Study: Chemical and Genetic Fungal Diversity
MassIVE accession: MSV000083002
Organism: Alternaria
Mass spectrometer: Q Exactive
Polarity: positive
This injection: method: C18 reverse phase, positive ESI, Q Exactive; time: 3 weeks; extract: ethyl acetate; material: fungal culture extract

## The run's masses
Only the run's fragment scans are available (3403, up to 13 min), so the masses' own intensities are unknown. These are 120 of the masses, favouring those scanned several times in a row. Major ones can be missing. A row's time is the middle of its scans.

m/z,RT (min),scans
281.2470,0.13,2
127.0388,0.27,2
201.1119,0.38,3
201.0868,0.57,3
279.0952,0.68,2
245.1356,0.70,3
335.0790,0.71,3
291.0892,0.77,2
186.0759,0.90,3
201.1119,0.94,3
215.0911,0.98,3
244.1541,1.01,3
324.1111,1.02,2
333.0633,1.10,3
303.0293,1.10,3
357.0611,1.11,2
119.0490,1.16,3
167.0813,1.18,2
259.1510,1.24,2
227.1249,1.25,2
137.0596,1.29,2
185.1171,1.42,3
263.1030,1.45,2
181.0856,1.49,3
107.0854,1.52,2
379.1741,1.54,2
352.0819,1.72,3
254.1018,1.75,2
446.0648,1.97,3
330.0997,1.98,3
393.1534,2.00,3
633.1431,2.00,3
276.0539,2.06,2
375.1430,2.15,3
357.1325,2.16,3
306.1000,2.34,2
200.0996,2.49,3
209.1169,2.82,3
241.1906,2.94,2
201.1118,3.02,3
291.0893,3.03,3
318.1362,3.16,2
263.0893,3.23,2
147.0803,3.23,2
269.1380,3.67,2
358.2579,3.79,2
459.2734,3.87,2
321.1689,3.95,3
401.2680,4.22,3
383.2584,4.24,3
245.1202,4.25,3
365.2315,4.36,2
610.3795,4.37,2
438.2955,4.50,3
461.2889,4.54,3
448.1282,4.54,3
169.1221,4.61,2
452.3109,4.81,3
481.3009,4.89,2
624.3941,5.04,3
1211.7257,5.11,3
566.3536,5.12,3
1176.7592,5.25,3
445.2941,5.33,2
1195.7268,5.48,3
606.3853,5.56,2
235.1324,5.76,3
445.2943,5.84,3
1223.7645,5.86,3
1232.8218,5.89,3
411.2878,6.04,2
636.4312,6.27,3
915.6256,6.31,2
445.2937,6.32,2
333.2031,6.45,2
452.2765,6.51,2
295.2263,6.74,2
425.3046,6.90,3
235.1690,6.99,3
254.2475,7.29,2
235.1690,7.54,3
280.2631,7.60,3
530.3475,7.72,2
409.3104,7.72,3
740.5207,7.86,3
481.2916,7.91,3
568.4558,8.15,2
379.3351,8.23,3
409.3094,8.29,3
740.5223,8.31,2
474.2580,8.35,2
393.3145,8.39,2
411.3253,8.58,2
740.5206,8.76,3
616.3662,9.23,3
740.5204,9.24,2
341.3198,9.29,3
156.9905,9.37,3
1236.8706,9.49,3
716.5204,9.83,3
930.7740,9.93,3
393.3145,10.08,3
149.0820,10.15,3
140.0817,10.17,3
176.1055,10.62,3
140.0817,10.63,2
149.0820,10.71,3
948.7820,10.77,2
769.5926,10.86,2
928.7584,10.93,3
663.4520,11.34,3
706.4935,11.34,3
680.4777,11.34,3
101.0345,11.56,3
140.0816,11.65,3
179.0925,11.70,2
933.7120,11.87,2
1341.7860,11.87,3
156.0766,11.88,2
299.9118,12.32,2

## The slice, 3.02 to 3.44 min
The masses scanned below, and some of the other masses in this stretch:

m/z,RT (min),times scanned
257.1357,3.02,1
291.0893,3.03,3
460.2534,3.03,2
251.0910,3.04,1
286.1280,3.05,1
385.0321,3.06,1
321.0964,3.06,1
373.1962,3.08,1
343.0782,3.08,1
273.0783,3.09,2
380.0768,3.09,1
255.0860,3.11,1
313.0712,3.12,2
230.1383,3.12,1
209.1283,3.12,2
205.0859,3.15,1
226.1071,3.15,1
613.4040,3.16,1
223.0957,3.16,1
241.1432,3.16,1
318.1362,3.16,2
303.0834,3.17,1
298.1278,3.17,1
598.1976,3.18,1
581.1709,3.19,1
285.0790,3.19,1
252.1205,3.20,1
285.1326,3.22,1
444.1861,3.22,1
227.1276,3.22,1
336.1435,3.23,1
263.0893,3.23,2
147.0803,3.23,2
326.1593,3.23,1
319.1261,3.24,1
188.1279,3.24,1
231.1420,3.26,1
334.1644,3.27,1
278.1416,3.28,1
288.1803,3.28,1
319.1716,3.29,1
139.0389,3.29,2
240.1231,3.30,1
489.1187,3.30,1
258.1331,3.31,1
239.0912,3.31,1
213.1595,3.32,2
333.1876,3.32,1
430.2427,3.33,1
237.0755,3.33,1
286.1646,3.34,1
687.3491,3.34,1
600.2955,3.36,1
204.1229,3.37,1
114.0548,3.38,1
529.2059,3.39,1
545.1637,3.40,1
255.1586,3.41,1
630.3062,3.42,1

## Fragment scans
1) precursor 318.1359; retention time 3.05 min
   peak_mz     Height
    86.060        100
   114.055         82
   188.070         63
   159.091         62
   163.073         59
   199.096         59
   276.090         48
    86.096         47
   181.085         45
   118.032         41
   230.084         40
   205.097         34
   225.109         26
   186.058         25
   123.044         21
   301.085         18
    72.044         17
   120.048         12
Likely formula C14H23NO5S ([M+H]+, ion C14H24NO5S+). This scan alone may not settle the call.
Annotated peaks: 72.044: C3H6NO+; 86.060: C4H8NO+; 86.096: C5H12N+; 114.055: C5H8NO2+; 118.032: C4H8NOS+; 120.048: C4H10NOS+; 123.044: C7H7O2+; 181.085: C10H13O3+; 186.058: C8H12NO2S+; 188.070: C11H10NO2+; 199.096: C10H15O4+; 230.084: C10H16NO3S+; 276.090: C11H18NO5S+

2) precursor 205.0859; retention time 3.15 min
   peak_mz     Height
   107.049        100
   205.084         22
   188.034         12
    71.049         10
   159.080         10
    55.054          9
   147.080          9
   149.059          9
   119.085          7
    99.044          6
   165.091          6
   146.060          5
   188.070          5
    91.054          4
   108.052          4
Composition C12H13O3+; not identified further.
Annotated peaks: 55.054: C4H7+; 71.049: C4H7O+; 91.054: C7H7+; 99.044: C5H7O2+; 107.049: C7H7O+; 119.085: C9H11+; 147.080: C10H11O+; 149.059: C9H9O2+; 159.080: C11H11O+; 205.084: C12H13O3+ precursor

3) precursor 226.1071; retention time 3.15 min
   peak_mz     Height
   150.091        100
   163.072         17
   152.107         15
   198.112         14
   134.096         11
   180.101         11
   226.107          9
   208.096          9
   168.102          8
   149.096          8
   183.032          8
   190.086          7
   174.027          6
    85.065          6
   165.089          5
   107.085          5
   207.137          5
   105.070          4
Likely formula C11H15NO4 ([M+H]+, ion C11H16NO4+).
Annotated peaks: 85.065: C5H9O+; 105.070: C8H9+; 107.085: C8H11+; 134.096: C9H12N+; 149.096: C10H13O+; 150.091: C9H12NO+; 152.107: C9H14NO+; 168.102: C9H14NO2+; 180.101: C10H14NO2+; 190.086: C11H12NO2+; 198.112: C10H16NO3+; 208.096: C11H14NO3+; 226.107: C11H16NO4+ precursor

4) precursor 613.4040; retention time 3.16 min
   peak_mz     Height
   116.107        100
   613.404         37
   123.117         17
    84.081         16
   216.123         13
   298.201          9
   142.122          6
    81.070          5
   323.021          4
Likely formula C32H56N2O9 ([M+H]+, ion C32H57N2O9+).
Annotated peaks: 81.070: C6H9+; 84.081: C5H10N+; 116.107: C6H14NO+; 123.117: C9H15+; 142.122: C8H16NO+; 216.123: C10H18NO4+; 298.201: C16H28NO4+; 613.404: C32H57N2O9+ precursor

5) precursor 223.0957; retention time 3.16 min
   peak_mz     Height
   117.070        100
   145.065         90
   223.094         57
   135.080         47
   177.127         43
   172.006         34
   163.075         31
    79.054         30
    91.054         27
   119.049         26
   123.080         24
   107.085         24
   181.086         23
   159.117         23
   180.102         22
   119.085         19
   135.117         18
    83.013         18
Neutral losses: C2H2O to 181.086, C2H4O2 to 163.075, C5H8O4 to 91.054. Tentative formulas, best first: C12H15O4+ 0.82. If C12H15O4+: peaks explained: 181.086 C10H13O3+, 163.075 C10H11O2+, 145.065 C10H9O+, 135.117 C10H15+, 135.080 C9H11O+, 123.080 C8H11O+, 119.085 C9H11+, 119.049 C8H7O+, 117.070 C9H9+, 107.085 C8H11+, 91.054 C7H7+, 83.013 C4H3O2+, 79.054 C6H7+. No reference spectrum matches.

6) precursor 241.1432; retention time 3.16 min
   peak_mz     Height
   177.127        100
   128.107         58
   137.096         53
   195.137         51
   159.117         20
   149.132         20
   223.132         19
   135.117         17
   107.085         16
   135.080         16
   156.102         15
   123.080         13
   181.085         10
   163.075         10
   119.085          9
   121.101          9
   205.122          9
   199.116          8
Likely formula C13H20O4 ([M+H]+, ion C13H21O4+).
Annotated peaks: 107.085: C8H11+; 119.085: C9H11+; 121.101: C9H13+; 123.080: C8H11O+; 135.080: C9H11O+; 135.117: C10H15+; 137.096: C9H13O+; 149.132: C11H17+; 159.117: C12H15+; 163.075: C10H11O2+; 177.127: C12H17O+; 181.085: C10H13O3+; 195.137: C12H19O2+; 205.122: C13H17O2+; 223.132: C13H19O3+

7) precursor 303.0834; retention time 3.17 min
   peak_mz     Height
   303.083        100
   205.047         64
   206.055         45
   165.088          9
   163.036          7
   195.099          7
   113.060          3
Likely formula C14H16O6 ([M+Na]+, ion C14H16NaO6+).
Annotated peaks: 113.060: C6H9O2+; 163.036: C7H8NaO3+; 205.047: C9H10NaO4+; 206.055: C9H11NaO4+•; 303.083: C14H16NaO6+ precursor
Ranked candidates for C14H16O6 [M+Na]+: 0.14 COc1cc(C(C)(O)C2OC(=O)C=C2C)oc(=O)c1C (in silico); 0.04 COC1=CC(=O)OC2(C)C1C1C(OC)=CC(=O)OC12C; 0.82 none of these

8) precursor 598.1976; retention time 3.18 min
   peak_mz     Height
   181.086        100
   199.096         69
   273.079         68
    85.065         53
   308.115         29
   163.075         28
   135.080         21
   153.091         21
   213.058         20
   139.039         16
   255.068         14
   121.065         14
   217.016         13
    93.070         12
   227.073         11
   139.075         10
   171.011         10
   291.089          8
Likely formula C12H18O6S ([2M+NH4]+, ion C24H40NO12S2+). This ion alone may not settle the call.
Annotated peaks: 85.065: C5H9O+; 93.070: C7H9+; 121.065: C8H9O+; 135.080: C9H11O+; 139.039: C7H7O3+; 139.075: C8H11O2+; 153.091: C9H13O2+; 163.075: C10H11O2+; 171.011: C7H7O3S+; 181.086: C10H13O3+; 199.096: C10H15O4+; 213.058: C10H13O3S+; 217.016: C8H9O5S+; 227.073: C11H15O3S+; 255.068: C12H15O4S+; 273.079: C12H17O5S+; 291.089: C12H19O6S+; 308.115: C12H22NO6S+

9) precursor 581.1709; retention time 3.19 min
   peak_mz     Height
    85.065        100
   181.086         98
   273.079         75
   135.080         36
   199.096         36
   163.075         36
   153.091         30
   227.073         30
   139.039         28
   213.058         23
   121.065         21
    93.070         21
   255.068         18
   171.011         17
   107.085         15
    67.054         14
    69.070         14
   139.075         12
Elutes with scan 8, and together they fit one molecule, C12H18O6S, as [2M+NH4]+ there and [2M+H]+ here. So this ion is probably C24H37O12S2+.
Annotated peaks: 67.054: C5H7+; 69.070: C5H9+; 85.065: C5H9O+; 93.070: C7H9+; 107.085: C8H11+; 121.065: C8H9O+; 135.080: C9H11O+; 139.039: C7H7O3+; 139.075: C8H11O2+; 153.091: C9H13O2+; 163.075: C10H11O2+; 171.011: C7H7O3S+; 181.086: C10H13O3+; 199.096: C10H15O4+; 213.058: C10H13O3S+; 227.073: C11H15O3S+; 255.068: C12H15O4S+; 273.079: C12H17O5S+

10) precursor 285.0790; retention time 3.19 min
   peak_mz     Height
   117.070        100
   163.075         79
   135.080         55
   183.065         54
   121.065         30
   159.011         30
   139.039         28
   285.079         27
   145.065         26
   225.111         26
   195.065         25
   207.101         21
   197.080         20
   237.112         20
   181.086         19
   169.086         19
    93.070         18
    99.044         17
Composition C13H17O5S+; not identified further.
Annotated peaks: 93.070: C7H9+; 99.044: C5H7O2+; 117.070: C9H9+; 121.065: C8H9O+; 135.080: C9H11O+; 139.039: C7H7O3+; 145.065: C10H9O+; 159.011: C6H7O3S+; 163.075: C10H11O2+; 169.086: C9H13O3+; 181.086: C10H13O3+; 183.065: C9H11O4+; 195.065: C10H11O4+; 197.080: C10H13O4+; 207.101: C12H15O3+; 225.111: C12H17O4+; 237.112: C13H17O4+; 285.079: C13H17O5S+ precursor

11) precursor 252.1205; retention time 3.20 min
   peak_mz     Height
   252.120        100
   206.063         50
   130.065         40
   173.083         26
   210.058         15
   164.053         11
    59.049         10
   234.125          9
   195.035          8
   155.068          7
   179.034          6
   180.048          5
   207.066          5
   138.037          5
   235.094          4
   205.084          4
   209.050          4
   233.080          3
Tentative composition C11H19NNaO4+. This scan alone may not settle the call.

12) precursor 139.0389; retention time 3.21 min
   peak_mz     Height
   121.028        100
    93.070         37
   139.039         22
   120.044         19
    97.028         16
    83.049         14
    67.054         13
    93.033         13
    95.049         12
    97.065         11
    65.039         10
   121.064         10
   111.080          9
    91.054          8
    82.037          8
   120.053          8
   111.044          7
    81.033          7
Likely formula C7H6O3 ([M+H]+, ion C7H7O3+).
Annotated peaks: 65.039: C5H5+; 67.054: C5H7+; 81.033: C5H5O+; 83.049: C5H7O+; 93.033: C6H5O+; 95.049: C6H7O+; 97.028: C5H5O2+; 111.044: C6H7O2+; 121.028: C7H5O2+; 139.039: C7H7O3+ precursor
Ranked candidates for C7H6O3 [M+H]+: 0.13 3-(furan-2-yl)prop-2-enoic acid, O=C(O)C=Cc1ccco1; 0.05 5-(2-oxopropylidene)furan-2-one, CC(=O)C=C1C=CC(=O)O1; 0.82 none of these

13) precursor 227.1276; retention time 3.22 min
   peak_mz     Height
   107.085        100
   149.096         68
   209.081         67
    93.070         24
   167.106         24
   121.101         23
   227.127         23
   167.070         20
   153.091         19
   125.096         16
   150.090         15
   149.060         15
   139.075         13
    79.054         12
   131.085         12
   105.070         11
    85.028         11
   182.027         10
Likely formula C12H18O4 ([M+H]+, ion C12H19O4+).
Annotated peaks: 79.054: C6H7+; 85.028: C4H5O2+; 93.070: C7H9+; 105.070: C8H9+; 107.085: C8H11+; 121.101: C9H13+; 125.096: C8H13O+; 131.085: C10H11+; 139.075: C8H11O2+; 149.060: C9H9O2+; 149.096: C10H13O+; 153.091: C9H13O2+; 167.070: C9H11O3+; 167.106: C10H15O2+; 227.127: C12H19O4+ precursor

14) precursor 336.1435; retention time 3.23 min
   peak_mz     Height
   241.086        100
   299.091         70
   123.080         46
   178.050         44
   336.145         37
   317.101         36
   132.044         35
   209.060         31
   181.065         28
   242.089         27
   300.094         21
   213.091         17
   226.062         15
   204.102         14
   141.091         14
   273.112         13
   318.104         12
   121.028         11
Likely formula C17H21NO6 ([M+H]+, ion C17H22NO6+).
Annotated peaks: 121.028: C7H5O2+; 123.080: C8H11O+; 132.044: C8H6NO+; 141.091: C8H13O2+; 178.050: C9H8NO3+; 181.065: C13H9O+; 204.102: C12H14NO2+; 209.060: C14H9O2+; 213.091: C14H13O2+; 226.062: C14H10O3+•; 241.086: C15H13O3+; 273.112: C16H17O4+; 336.145: C17H22NO6+ precursor

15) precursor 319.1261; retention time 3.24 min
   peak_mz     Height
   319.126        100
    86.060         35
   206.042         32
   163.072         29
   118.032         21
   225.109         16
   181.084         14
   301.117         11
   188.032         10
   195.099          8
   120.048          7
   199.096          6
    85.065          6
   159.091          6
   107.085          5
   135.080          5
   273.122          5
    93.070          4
Likely formula C14H20N2O5 ([M+Na]+, ion C14H20N2NaO5+). This scan alone may not settle the call.
Annotated peaks: 85.065: C5H9O+; 86.060: C4H8NO+; 93.070: C7H9+; 107.085: C8H11+; 135.080: C9H11O+; 159.091: C10H11N2+; 163.072: C8H12NaO2+; 188.032: C8H7NNaO3+; 195.099: C9H16NaO3+; 199.096: C10H15O4+; 206.042: C8H9NNaO4+; 225.109: C10H18NaO4+; 319.126: C14H20N2NaO5+ precursor

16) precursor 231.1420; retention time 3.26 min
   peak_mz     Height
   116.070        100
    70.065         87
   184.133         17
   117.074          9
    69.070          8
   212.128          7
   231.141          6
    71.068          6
Likely formula C11H19NO4 ([M+H]+, ion C11H20NO4+). The selected precursor is its M+1 isotope peak.

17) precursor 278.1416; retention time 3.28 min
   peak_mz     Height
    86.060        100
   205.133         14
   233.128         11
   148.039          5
By mass alone: 86.060 C4H8NO+. Tentative formulas, best first: C12H24NO4S+ 0.21. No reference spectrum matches.

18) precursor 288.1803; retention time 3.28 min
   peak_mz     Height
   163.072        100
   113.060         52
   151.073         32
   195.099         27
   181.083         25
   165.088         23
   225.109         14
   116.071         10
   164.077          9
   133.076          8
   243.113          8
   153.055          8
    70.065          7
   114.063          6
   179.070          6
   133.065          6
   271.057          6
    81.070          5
Composition C14H26NO5+; not identified further. This scan alone may not settle the call. Some main peaks are unassigned, so the spectrum may be mixed.

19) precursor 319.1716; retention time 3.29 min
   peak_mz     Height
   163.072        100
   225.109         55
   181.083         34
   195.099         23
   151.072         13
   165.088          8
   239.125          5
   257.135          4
Tentatively COCN(CO)c1nc(NCO)nc(N(COC)COC)n1 or a related isomer (C11H22N6O5, [M+H]+).
Annotated peaks: 163.072: C6H7N6+; 165.088: C6H9N6+; 225.109: C8H13N6O2+; 239.125: C9H15N6O2+; 257.135: C9H17N6O3+
Ranked candidates for C11H22N6O5 [M+H]+: 0.30 COCN(CO)c1nc(NCO)nc(N(COC)COC)n1; 0.24 COCNc1nc(N(CO)COC)nc(N(CO)COC)n1; 0.46 none of these

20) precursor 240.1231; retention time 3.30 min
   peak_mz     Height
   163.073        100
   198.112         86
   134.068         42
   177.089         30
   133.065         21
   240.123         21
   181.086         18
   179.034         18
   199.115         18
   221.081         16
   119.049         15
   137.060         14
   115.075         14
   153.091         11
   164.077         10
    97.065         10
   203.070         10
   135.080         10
Composition C12H18NO4+; not identified further. This scan alone may not settle the call. Some main peaks are unassigned, so the spectrum may be mixed.

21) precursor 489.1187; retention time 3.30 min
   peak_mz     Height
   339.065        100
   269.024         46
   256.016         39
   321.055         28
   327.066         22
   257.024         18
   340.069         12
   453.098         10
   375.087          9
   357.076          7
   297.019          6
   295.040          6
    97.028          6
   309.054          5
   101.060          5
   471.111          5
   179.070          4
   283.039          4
Neutral losses: C6H10O5 to 327.066. By mass alone: 101.060 C5H9O2+, 97.028 C5H5O2+. No confident formula. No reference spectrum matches.

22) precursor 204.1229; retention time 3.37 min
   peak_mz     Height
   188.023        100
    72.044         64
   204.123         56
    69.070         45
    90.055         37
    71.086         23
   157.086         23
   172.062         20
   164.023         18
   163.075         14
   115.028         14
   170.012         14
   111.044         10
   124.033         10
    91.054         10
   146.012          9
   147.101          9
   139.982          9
Tentative composition C9H18NO4+. This ion alone may not settle the call.
Annotated peaks: 69.070: C5H9+; 71.086: C5H11+; 91.054: C7H7+; 111.044: C6H7O2+; 147.101: C7H15O3+; 157.086: C8H13O3+; 204.123: C9H18NO4+ precursor

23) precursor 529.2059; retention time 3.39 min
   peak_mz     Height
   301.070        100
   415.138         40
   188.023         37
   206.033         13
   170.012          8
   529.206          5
Likely formula C14H16O5 ([2M+H]+, ion C28H33O10+). This ion alone may not settle the call.
Annotated peaks: 301.070: C16H13O6+; 415.138: C22H23O8+; 529.206: C28H33O10+ precursor

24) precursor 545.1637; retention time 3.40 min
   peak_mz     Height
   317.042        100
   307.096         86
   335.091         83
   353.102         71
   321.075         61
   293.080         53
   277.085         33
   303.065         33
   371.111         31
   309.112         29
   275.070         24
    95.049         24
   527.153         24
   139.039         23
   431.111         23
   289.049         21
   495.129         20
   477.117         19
Likely formula C27H28O12 ([M+H]+, ion C27H29O12+).
Annotated peaks: 95.049: C6H7O+; 139.039: C7H7O3+; 275.070: C18H11O3+; 277.085: C18H13O3+; 293.080: C18H13O4+; 303.065: C19H11O4+; 307.096: C19H15O4+; 309.112: C19H17O4+; 321.075: C19H13O5+; 335.091: C20H15O5+; 353.102: C20H17O6+; 371.111: C20H19O7+; 431.111: C25H19O7+; 477.117: C26H21O9+; 495.129: C26H23O10+; 527.153: C27H27O11+

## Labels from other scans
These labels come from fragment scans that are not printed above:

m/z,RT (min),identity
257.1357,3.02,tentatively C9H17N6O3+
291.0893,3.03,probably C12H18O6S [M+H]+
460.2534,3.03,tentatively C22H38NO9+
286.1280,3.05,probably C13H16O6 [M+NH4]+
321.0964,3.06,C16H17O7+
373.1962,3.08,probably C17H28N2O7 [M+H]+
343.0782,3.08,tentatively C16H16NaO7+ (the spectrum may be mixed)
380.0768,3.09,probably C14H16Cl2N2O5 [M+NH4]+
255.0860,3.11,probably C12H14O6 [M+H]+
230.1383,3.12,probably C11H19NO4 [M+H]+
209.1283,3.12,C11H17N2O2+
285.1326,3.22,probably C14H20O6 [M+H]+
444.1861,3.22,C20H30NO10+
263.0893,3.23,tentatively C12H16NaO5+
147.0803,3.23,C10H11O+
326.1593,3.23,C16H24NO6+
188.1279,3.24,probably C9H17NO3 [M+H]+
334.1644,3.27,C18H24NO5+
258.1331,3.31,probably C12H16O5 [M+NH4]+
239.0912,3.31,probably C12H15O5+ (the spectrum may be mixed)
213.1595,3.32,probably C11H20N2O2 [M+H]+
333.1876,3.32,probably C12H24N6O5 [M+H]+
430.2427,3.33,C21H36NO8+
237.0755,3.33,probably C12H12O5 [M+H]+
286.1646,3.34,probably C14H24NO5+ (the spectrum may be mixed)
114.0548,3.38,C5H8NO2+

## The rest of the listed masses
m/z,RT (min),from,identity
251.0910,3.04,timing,probably [M+H-H2O]+ of the molecule that gives 286.1280 (C13H16O6)
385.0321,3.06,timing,probably [M+Na]+ of the molecule that gives 380.0768 (C14H16Cl2N2O5)
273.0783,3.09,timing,probably [M+H-H2O]+ of the molecule that gives 291.0893 (C12H18O6S)
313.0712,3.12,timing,probably [M+Na]+ of the molecule that gives 598.1976 (C12H18O6S)
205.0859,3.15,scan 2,C12H13O3+
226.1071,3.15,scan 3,probably C11H15NO4 [M+H]+
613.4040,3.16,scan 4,probably C32H56N2O9 [M+H]+
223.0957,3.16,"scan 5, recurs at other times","unknown (perhaps background, or a peak's tail)"
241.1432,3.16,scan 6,probably C13H20O4 [M+H]+
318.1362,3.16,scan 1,probably C14H23NO5S [M+H]+
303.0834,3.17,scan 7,probably C14H16O6 [M+Na]+
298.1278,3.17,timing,probably [M+NH4]+ of the molecule that gives 303.0834 (C14H16O6)
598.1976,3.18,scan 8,probably C12H18O6S [2M+NH4]+
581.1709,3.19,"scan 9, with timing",probably [2M+H]+ of the molecule that gives 598.1976 (C12H18O6S)
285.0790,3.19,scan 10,C13H17O5S+
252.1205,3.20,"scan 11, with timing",probably [M+Na]+ of the molecule that gives 230.1383 (C11H19NO4)
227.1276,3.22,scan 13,probably C12H18O4 [M+H]+
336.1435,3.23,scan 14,probably C17H21NO6 [M+H]+
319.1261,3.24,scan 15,probably C14H20N2O5 [M+Na]+
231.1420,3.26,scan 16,perhaps an isotope peak of C11H20NO4+
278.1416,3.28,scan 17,unknown
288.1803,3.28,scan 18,probably C14H26NO5+ (the spectrum may be mixed)
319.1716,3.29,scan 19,"tentatively COCN(CO)c1nc(NCO)nc(N(COC)COC)n1 or an isomer, C11H22N6O5 [M+H]+, usually a lab contaminant"
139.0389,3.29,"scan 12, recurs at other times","probably C7H6O3 [M+H]+ (perhaps background, or a peak's tail)"
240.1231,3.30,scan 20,probably C12H18NO4+ (the spectrum may be mixed)
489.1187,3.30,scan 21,unknown
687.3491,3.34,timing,probably [2M+Na]+ of the molecule that gives 333.1876 (C12H24N6O5)
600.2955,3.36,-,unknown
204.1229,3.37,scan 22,tentatively C9H18NO4+
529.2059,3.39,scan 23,probably C14H16O5 [2M+H]+
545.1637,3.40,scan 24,probably C27H28O12 [M+H]+
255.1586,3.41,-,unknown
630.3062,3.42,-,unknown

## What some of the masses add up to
- At 3.03 min, 2 masses probably come from one molecule, C12H18O6S: 291.0893 [M+H]+ and 273.0783 [M+H-H2O]+.
- At 3.05 min, 2 masses probably come from one molecule, C13H16O6: 286.1280 [M+NH4]+ and 251.0910 [M+H-H2O]+.
- At 3.09 min, 2 masses probably come from one molecule, C14H16Cl2N2O5: 380.0768 [M+NH4]+ and 385.0321 [M+Na]+.
- At 3.12 min, 2 masses probably come from one molecule, C11H19NO4: 230.1383 [M+H]+ and 252.1205 [M+Na]+.
- At 3.17 min, 2 masses probably come from one molecule, C14H16O6: 303.0834 [M+Na]+ and 298.1278 [M+NH4]+.
- At 3.18 min, 3 masses probably come from one molecule, C12H18O6S: 598.1976 [2M+NH4]+, 313.0712 [M+Na]+ and 581.1709 [2M+H]+.
- At 3.32 min, 2 masses probably come from one molecule, C12H24N6O5: 333.1876 [M+H]+ and 687.3491 [2M+Na]+.